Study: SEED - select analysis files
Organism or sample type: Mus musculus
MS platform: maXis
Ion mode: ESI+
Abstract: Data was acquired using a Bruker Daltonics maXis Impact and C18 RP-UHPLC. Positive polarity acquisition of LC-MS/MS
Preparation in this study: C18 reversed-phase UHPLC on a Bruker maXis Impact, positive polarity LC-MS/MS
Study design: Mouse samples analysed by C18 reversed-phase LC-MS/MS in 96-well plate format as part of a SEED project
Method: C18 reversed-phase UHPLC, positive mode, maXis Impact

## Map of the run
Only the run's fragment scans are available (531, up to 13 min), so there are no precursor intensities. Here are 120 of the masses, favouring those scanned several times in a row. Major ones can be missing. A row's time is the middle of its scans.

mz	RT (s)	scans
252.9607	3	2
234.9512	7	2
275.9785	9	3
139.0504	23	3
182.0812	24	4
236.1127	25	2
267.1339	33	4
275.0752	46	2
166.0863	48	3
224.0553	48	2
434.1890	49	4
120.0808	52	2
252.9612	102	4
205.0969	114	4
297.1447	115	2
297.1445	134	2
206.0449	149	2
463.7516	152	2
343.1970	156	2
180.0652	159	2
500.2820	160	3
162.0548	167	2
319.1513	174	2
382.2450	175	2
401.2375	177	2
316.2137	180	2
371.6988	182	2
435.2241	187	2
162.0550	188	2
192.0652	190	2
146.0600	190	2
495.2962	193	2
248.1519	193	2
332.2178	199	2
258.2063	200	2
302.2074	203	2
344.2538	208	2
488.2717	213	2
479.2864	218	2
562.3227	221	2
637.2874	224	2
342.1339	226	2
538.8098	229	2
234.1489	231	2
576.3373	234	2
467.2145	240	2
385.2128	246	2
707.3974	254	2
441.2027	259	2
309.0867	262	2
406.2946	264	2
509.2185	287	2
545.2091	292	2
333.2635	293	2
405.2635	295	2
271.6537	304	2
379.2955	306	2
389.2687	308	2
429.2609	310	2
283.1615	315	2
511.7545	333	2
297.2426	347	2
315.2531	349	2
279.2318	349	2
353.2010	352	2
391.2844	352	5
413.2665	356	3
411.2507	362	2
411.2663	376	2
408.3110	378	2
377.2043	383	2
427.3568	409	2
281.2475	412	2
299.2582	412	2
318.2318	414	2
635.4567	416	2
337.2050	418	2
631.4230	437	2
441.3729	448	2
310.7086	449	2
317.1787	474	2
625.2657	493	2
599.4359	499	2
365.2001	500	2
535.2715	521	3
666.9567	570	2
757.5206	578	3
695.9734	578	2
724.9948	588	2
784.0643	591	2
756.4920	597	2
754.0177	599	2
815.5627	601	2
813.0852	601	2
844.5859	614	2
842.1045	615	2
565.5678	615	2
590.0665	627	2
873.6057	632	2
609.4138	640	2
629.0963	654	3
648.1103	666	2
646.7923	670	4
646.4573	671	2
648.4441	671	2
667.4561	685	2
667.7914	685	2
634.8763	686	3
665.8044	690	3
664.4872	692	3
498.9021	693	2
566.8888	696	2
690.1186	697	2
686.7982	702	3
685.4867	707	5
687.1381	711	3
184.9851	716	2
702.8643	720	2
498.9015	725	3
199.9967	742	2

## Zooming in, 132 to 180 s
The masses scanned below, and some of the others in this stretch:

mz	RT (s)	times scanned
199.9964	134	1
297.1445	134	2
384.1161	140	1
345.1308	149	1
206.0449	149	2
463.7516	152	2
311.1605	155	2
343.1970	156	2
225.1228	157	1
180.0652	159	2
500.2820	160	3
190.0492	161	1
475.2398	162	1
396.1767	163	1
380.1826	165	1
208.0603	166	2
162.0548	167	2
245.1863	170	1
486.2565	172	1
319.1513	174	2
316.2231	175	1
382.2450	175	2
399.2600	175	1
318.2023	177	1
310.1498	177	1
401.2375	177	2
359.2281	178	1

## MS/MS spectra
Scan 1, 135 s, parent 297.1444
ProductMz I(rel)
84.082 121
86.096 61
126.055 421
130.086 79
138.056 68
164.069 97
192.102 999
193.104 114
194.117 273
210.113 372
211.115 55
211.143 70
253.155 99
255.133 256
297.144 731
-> Ion C14H21N2O5+, likely [M+H]+ of C14H20N2O5; structure open. Confidence 0.97. Likely class: Carboxylic acids and derivatives.
Assigned peaks:
  84.082: C5H10N+
  86.096: C5H12N+
  126.055: C6H8NO2+
  130.086: C6H12NO2+
  192.102: C11H14NO2+
  194.117: C11H16NO2+
  210.113: C11H16NO3+ (C3H5NO2 lost)
  211.143: C11H19N2O2+ (C3H2O3 lost)
  253.155: C13H21N2O3+ (CO2 lost)
  255.133: C12H19N2O4+ (C2H2O lost)
  297.144: C14H21N2O5+ precursor
Possible structures for C14H20N2O5 [M+H]+ (probability):
  CC(=O)NC(CCCCn1cc(O)c(=O)cc1C)C(=O)O (in silico), p=7%
  CC(=O)NC(CCCCn1ccc(=O)c(O)c1C)C(=O)O (in silico), p=5%
  CC(=O)NC(CCCCNCC(=O)c1ccco1)C(=O)O (in silico), p=4%
  something else, p=84%

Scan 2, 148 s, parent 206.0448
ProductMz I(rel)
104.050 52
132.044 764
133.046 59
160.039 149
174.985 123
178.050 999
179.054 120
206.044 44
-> C10H7NO4, seen as [M+H]+. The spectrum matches xanthurenic acid, O=C(O)c1cc(O)c2cccc(O)c2n1 (MSI level 2). Class: Organoheterocyclic compounds > Quinolines and derivatives.
Assigned peaks:
  104.050: C7H6N+
  132.044: C8H6NO+ (C2H2O3 lost)
  160.039: C9H6NO2+ (CH2O2 lost)
  178.050: C9H8NO3+ (CO lost)
  206.044: C10H8NO4+ precursor

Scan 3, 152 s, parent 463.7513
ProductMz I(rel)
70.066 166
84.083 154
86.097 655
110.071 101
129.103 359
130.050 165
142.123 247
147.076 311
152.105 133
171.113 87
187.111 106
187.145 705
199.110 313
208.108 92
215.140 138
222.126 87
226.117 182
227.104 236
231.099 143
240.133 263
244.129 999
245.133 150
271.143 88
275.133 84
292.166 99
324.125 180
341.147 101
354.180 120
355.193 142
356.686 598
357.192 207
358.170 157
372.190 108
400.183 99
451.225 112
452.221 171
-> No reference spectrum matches. Formula: undetermined. Small ions: 171.113 C8H15N2O2+, 130.050 C5H8NO3+, 110.071 C5H8N3+, 86.097 C5H12N+, 70.066 C4H8N+. Possible markers: 86.097 (leucine or isoleucine immonium), 70.066 (proline immonium).

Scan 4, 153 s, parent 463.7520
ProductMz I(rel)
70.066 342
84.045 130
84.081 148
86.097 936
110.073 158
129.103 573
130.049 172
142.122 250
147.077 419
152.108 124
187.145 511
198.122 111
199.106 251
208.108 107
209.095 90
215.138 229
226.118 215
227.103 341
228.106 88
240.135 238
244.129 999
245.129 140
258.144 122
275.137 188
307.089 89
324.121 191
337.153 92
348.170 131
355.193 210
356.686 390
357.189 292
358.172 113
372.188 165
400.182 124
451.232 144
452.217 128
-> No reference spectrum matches. Formula: undetermined. Small ions: 147.077 C5H11N2O3+, 129.103 C6H13N2O+, 84.081 C5H10N+.

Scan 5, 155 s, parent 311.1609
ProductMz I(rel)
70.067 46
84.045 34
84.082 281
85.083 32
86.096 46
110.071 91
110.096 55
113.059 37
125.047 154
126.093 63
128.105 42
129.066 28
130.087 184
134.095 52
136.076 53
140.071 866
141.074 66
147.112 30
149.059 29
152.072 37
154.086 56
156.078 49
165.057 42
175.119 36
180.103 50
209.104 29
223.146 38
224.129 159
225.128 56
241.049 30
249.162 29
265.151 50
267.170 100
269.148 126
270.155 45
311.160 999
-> Ion C15H23N2O5+, likely [M+H]+ of C15H22N2O5; structure open. Confidence 0.91. Likely class: Carboxylic acids and derivatives.
Assigned peaks:
  86.096: C5H12N+
  110.096: C7H12N+
  113.059: C6H9O2+
  125.047: C6H7NO2+•
  130.087: C6H12NO2+
  136.076: C8H10NO+
  140.071: C7H10NO2+
  154.086: C8H12NO2+
  180.103: C10H14NO2+
  224.129: C12H18NO3+ (C3H5NO2 lost)
  267.170: C14H23N2O3+ (CO2 lost)
  311.160: C15H23N2O5+ precursor
Possible structures for C15H22N2O5 [M+H]+ (probability):
  COc1cn(CCCCC(NC(C)=O)C(=O)O)c(C)cc1=O (in silico), p=7%
  CCc1c(O)c(=O)ccn1CCCCC(NC(C)=O)C(=O)O (in silico), p=3%
  something else, p=90%

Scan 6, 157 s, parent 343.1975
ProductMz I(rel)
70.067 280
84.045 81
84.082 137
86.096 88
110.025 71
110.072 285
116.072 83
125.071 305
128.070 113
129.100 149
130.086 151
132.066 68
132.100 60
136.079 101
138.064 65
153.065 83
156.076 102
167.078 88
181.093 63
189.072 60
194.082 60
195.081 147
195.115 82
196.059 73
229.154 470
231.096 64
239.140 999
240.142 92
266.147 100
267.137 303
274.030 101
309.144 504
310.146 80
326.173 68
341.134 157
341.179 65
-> Ion C15H27N4O5+, likely [M+H]+ of C15H26N4O5; structure open. Confidence 0.84.
Assigned peaks:
  84.045: C4H6NO+
  86.096: C5H12N+
  110.072: C5H8N3+
  125.071: C6H9N2O+
  128.070: C6H10NO2+
  130.086: C6H12NO2+
  132.066: C5H10NO3+
  153.065: C7H9N2O2+
  156.076: C6H10N3O2+
  181.093: C4H13N4O4+
  194.082: C10H12NO3+
  229.154: C11H21N2O3+
  239.140: C12H19N2O3+

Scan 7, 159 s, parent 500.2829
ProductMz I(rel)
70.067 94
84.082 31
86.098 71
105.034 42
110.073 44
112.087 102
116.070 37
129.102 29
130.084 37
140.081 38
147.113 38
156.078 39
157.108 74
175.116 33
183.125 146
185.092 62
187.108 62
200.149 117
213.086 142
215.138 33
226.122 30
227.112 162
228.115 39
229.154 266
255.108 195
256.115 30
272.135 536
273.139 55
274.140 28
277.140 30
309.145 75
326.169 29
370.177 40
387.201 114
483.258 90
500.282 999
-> Ion formula C21H38N7O7+; adduct and structure open. Confidence 0.92.
Assigned peaks:
  84.082: C5H10N+
  105.034: C7H5O+
  112.087: C5H10N3+
  129.102: C6H13N2O+
  147.113: C6H15N2O2+
  156.078: C6H10N3O2+
  157.108: C6H13N4O+
  183.125: C8H15N4O+
  185.092: C8H13N2O3+
  187.108: C8H15N2O3+
  213.086: C9H13N2O4+
  227.112: C8H19O7+
  255.108: C8H13N7O3+•
  272.135: C10H18N5O4+
  309.145: C15H21N2O5+
  483.258: C21H35N6O7+ (NH3 lost)
  500.282: C21H38N7O7+ precursor

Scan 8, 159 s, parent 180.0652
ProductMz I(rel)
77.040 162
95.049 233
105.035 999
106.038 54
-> Ion formula C9H10NO3+; adduct and structure open. A better scan would help confirm this.

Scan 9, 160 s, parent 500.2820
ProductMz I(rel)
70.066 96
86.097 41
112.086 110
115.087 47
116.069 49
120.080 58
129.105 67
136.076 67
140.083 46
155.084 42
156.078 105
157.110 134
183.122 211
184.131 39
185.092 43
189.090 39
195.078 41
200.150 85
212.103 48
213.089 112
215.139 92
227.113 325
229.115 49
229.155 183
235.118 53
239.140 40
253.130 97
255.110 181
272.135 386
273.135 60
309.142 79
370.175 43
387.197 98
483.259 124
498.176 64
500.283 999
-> Ion C21H38N7O7+, likely [M+H]+ of C21H37N7O7; structure open. Confidence 0.89.
Assigned peaks:
  70.066: C4H8N+
  86.097: C5H12N+
  115.087: C5H11N2O+
  120.080: C8H10N+
  136.076: C8H10NO+
  185.092: C8H13N2O3+
  189.090: C10H11N3O+•
  195.078: C12H9N3+•
  200.150: C8H18N5O+
  212.103: C9H14N3O3+
  213.089: C10H9N6+
  215.139: C10H19N2O3+
  229.155: C11H21N2O3+
  235.118: C10H19O6+
  253.130: C11H17N4O3+
  255.110: C12H17NO5+•
  272.135: C10H18N5O4+
  273.135: C14H17N4O2+
  309.142: C13H19N5O4+•
  500.283: C21H38N7O7+ precursor

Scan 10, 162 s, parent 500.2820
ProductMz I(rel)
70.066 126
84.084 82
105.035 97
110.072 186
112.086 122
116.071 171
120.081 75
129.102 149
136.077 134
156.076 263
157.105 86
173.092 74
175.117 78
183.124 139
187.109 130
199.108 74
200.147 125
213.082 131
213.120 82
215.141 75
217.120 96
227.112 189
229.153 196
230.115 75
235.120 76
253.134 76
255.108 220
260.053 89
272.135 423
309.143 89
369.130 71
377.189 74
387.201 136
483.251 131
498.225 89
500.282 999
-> Ion C21H38N7O7+, likely [M+H]+ of C21H37N7O7; structure open. Confidence 0.88.
Assigned peaks:
  70.066: C4H8N+
  110.072: C5H8N3+
  112.086: C5H10N3+
  116.071: C5H10NO2+
  120.081: C8H10N+
  129.102: C6H13N2O+
  173.092: C7H13N2O3+
  183.124: C8H15N4O+
  199.108: C9H15N2O3+
  213.120: C5H17N4O5+
  217.120: C10H13N6+
  227.112: C8H19O7+
  230.115: C10H12N7+
  235.120: C11H15N4O2+
  253.134: C16H17N2O+
  255.108: C10H15N4O4+
  260.053: C9H6N7O3+
  272.135: C10H18N5O4+
  309.143: C13H19N5O4+•
  500.282: C21H38N7O7+ precursor

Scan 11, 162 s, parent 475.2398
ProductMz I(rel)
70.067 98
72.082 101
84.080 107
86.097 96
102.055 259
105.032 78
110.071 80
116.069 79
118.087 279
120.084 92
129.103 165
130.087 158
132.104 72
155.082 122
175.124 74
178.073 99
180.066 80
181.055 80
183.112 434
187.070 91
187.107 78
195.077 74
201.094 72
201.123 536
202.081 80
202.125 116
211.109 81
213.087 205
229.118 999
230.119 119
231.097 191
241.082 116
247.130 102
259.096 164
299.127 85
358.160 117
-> Tentative composition C20H35N4O9+. Confidence 0.76.
Assigned peaks:
  86.097: C5H12N+
  102.055: C4H8NO2+
  110.071: C5H8N3+
  118.087: C5H12NO2+
  129.103: C6H13N2O+
  155.082: C7H11N2O2+
  180.066: C9H10NO3+
  183.112: C9H15N2O2+
  195.077: C9H11N2O3+
  201.123: C9H17N2O3+
  213.087: C9H13N2O4+
  229.118: C10H17N2O4+
  231.097: C9H15N2O5+
  241.082: C10H13N2O5+
  259.096: C15H15O4+
  299.127: C18H19O4+
  358.160: C15H24N3O7+

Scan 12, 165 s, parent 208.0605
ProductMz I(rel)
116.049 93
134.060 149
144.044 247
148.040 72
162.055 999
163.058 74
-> Ion C10H10NO4+, likely [M+H]+ of C10H9NO4; structure open. Confidence 1.00. Likely class: Indoles and derivatives.
Assigned peaks:
  116.049: C8H6N+ (C2H4O4 lost)
  134.060: C8H8NO+ (C2H2O3 lost)
  144.044: C9H6NO+ (CH2O2 + H2O lost)
  148.040: C8H6NO2+ (C2H4O2 lost)
  162.055: C9H8NO2+ (CH2O2 lost)
Possible structures for C10H9NO4 [M+H]+ (probability):
  2-(7-hydroxy-2-oxo-1,3-dihydroindol-3-yl)acetic acid, O=C(O)CC1C(=O)Nc2c(O)cccc21, p=14%
  2-(6-hydroxy-2-oxo-1,3-dihydroindol-3-yl)acetic acid, O=C(O)CC1C(=O)Nc2cc(O)ccc21, p=5%
  2-(5-hydroxy-2-oxo-1,3-dihydroindol-3-yl)acetic acid, O=C(O)CC1C(=O)Nc2ccc(O)cc21 (in silico), p=3%
  something else, p=78%

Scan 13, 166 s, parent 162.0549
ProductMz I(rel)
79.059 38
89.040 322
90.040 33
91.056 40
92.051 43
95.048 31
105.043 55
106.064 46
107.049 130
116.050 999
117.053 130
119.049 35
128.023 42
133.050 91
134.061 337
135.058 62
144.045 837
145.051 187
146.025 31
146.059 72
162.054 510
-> Ion formula C9H8NO2+; adduct and structure open. Possibly formed in the source. Confidence 0.98.
Assigned peaks:
  107.049: C7H7O+ (C2HNO lost)
  116.050: C8H6N+ (CH2O2 lost)
  134.061: C8H8NO+ (CO lost)
  144.045: C9H6NO+ (H2O lost)
  162.054: C9H8NO2+ precursor

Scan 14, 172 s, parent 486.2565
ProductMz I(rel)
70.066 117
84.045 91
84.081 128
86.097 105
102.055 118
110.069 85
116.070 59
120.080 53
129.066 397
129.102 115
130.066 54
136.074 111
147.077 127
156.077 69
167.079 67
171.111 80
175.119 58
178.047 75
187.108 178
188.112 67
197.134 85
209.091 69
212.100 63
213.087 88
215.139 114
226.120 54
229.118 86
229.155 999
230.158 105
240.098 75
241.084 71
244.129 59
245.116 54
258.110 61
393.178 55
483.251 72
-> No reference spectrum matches. Formula: undetermined. Small ions: 156.077 C6H10N3O2+, 129.102 C6H13N2O+, 129.066 C5H9N2O2+, 102.055 C4H8NO2+, 86.097 C5H12N+, 84.081 C5H10N+, 84.045 C4H6NO+.

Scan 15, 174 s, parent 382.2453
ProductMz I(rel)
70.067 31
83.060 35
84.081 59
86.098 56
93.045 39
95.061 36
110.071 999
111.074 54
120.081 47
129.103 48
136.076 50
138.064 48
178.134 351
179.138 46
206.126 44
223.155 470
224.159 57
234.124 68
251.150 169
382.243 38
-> Ion C18H32N5O4+, likely [M+H]+ of C18H31N5O4; structure open. Confidence 0.97. Likely class: Polypeptides.
Assigned peaks:
  84.081: C5H10N+
  110.071: C5H8N3+
  120.081: C8H10N+
  129.103: C6H13N2O+
  136.076: C8H10NO+
  178.134: C10H16N3+
  223.155: C11H19N4O+
  234.124: C12H16N3O2+
  251.150: C12H19N4O2+
  382.243: C18H32N5O4+ precursor
Possible structures for C18H31N5O4 [M+H]+ (probability):
  CC(C)CC(NC(=O)C(CC(C)C)NC(=O)C(N)Cc1cnc[nH]1)C(=O)O, p=16%
  CCC(C)C(NC(=O)C(CC(C)C)NC(=O)C(N)Cc1cnc[nH]1)C(=O)O, p=8%
  CCC(C)C(NC(=O)C(NC(=O)C(N)Cc1cnc[nH]1)C(C)CC)C(=O)O, p=8%
  CCC(C)C(NC(=O)C(N)Cc1cnc[nH]1)C(=O)NC(CC(C)C)C(=O)O, p=6%
  something else, p=62%

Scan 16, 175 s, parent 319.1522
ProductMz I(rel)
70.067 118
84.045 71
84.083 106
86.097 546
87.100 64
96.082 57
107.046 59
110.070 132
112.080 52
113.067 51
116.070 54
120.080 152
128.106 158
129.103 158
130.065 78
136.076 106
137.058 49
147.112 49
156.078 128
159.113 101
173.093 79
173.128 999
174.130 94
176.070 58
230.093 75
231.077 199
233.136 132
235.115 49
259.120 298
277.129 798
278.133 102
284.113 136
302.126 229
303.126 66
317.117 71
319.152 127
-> Tentative composition C14H19N6O3+. A better scan would help confirm this. Confidence 0.69.
Assigned peaks:
  84.045: C4H6NO+
  86.097: C5H12N+
  96.082: C6H10N+
  107.046: C2H7N2O3+
  120.080: C8H10N+
  128.106: C7H14NO+
  129.103: C6H13N2O+
  130.065: C9H8N+
  136.076: C8H10NO+
  156.078: C6H10N3O2+
  159.113: C7H15N2O2+
  176.070: C10H10NO2+
  230.093: C12H12N3O2+ (C2H7N3O lost)
  231.077: C12H11N2O3+ (C2H8N4 lost)
  277.129: C13H17N4O3+ (CH2N2 lost)
  302.126: C14H16N5O3+ (NH3 lost)
  319.152: C14H19N6O3+ precursor

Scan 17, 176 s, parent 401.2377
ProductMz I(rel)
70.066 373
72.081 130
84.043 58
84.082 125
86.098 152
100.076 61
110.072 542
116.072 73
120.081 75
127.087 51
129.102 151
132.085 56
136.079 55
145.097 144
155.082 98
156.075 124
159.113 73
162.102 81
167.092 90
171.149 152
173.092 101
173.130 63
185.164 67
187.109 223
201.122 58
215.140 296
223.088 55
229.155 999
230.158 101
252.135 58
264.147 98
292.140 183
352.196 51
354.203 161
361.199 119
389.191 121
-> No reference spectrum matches. Formula: undetermined. Small ions: 173.092 C7H13N2O3+, 171.149 C9H19N2O+, 167.092 C6H15O5+, 159.113 C7H15N2O2+, 155.082 C7H11N2O2+, 145.097 C6H13N2O2+, 127.087 C6H11N2O+, 120.081 C8H10N+, 110.072 C5H8N3+, 100.076 C5H10NO+, 72.081 C4H10N+. Possible markers: 110.072 (histidine immonium).

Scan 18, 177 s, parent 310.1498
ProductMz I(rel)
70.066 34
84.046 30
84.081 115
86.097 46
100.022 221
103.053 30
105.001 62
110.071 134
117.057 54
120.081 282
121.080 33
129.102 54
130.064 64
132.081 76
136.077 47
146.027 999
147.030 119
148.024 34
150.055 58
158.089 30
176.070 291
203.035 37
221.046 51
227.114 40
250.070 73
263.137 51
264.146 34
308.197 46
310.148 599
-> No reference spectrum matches. Formula: undetermined. Small ions: 110.071 C5H8N3+, 84.081 C5H10N+.

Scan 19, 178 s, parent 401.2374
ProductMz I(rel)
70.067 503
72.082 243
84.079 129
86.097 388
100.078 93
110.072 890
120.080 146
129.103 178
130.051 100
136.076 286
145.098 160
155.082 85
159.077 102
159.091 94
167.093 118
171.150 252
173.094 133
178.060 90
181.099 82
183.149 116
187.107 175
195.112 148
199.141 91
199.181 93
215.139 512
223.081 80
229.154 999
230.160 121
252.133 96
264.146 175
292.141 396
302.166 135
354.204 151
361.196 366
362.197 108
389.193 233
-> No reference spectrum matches. Formula: undetermined. Small ions: 171.150 C9H19N2O+, 167.093 C7H11N4O+, 159.077 C6H11N2O3+, 145.098 C6H13N2O2+, 136.076 C8H10NO+, 129.103 C6H13N2O+, 120.080 C8H10N+. Possible markers: 136.076 (tyrosine immonium).

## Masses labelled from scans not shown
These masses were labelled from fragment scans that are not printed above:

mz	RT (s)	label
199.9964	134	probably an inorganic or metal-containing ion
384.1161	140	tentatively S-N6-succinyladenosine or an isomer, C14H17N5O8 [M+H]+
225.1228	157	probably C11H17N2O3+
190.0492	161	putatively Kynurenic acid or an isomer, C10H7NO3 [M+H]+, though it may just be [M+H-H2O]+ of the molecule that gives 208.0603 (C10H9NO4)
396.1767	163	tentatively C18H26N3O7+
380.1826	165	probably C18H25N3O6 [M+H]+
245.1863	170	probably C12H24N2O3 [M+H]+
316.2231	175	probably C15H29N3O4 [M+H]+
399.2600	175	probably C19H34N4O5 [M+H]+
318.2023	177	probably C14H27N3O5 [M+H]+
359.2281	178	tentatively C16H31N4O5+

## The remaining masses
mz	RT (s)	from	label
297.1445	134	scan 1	probably C14H20N2O5 [M+H]+
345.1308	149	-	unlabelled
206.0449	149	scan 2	putatively xanthurenic acid, C10H7NO4 [M+H]+
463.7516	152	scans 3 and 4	unlabelled
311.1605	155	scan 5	probably C15H22N2O5 [M+H]+
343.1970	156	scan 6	probably C15H26N4O5 [M+H]+
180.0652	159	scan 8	probably C9H10NO3+
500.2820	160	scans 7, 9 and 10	probably C21H37N7O7 [M+H]+
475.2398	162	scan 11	tentatively C20H35N4O9+
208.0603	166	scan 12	probably C10H9NO4 [M+H]+
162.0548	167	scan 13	probably C9H8NO2+
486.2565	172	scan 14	unlabelled
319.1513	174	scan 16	tentatively C14H19N6O3+
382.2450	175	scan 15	probably C18H31N5O4 [M+H]+
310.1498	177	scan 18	unlabelled
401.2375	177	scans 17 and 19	unlabelled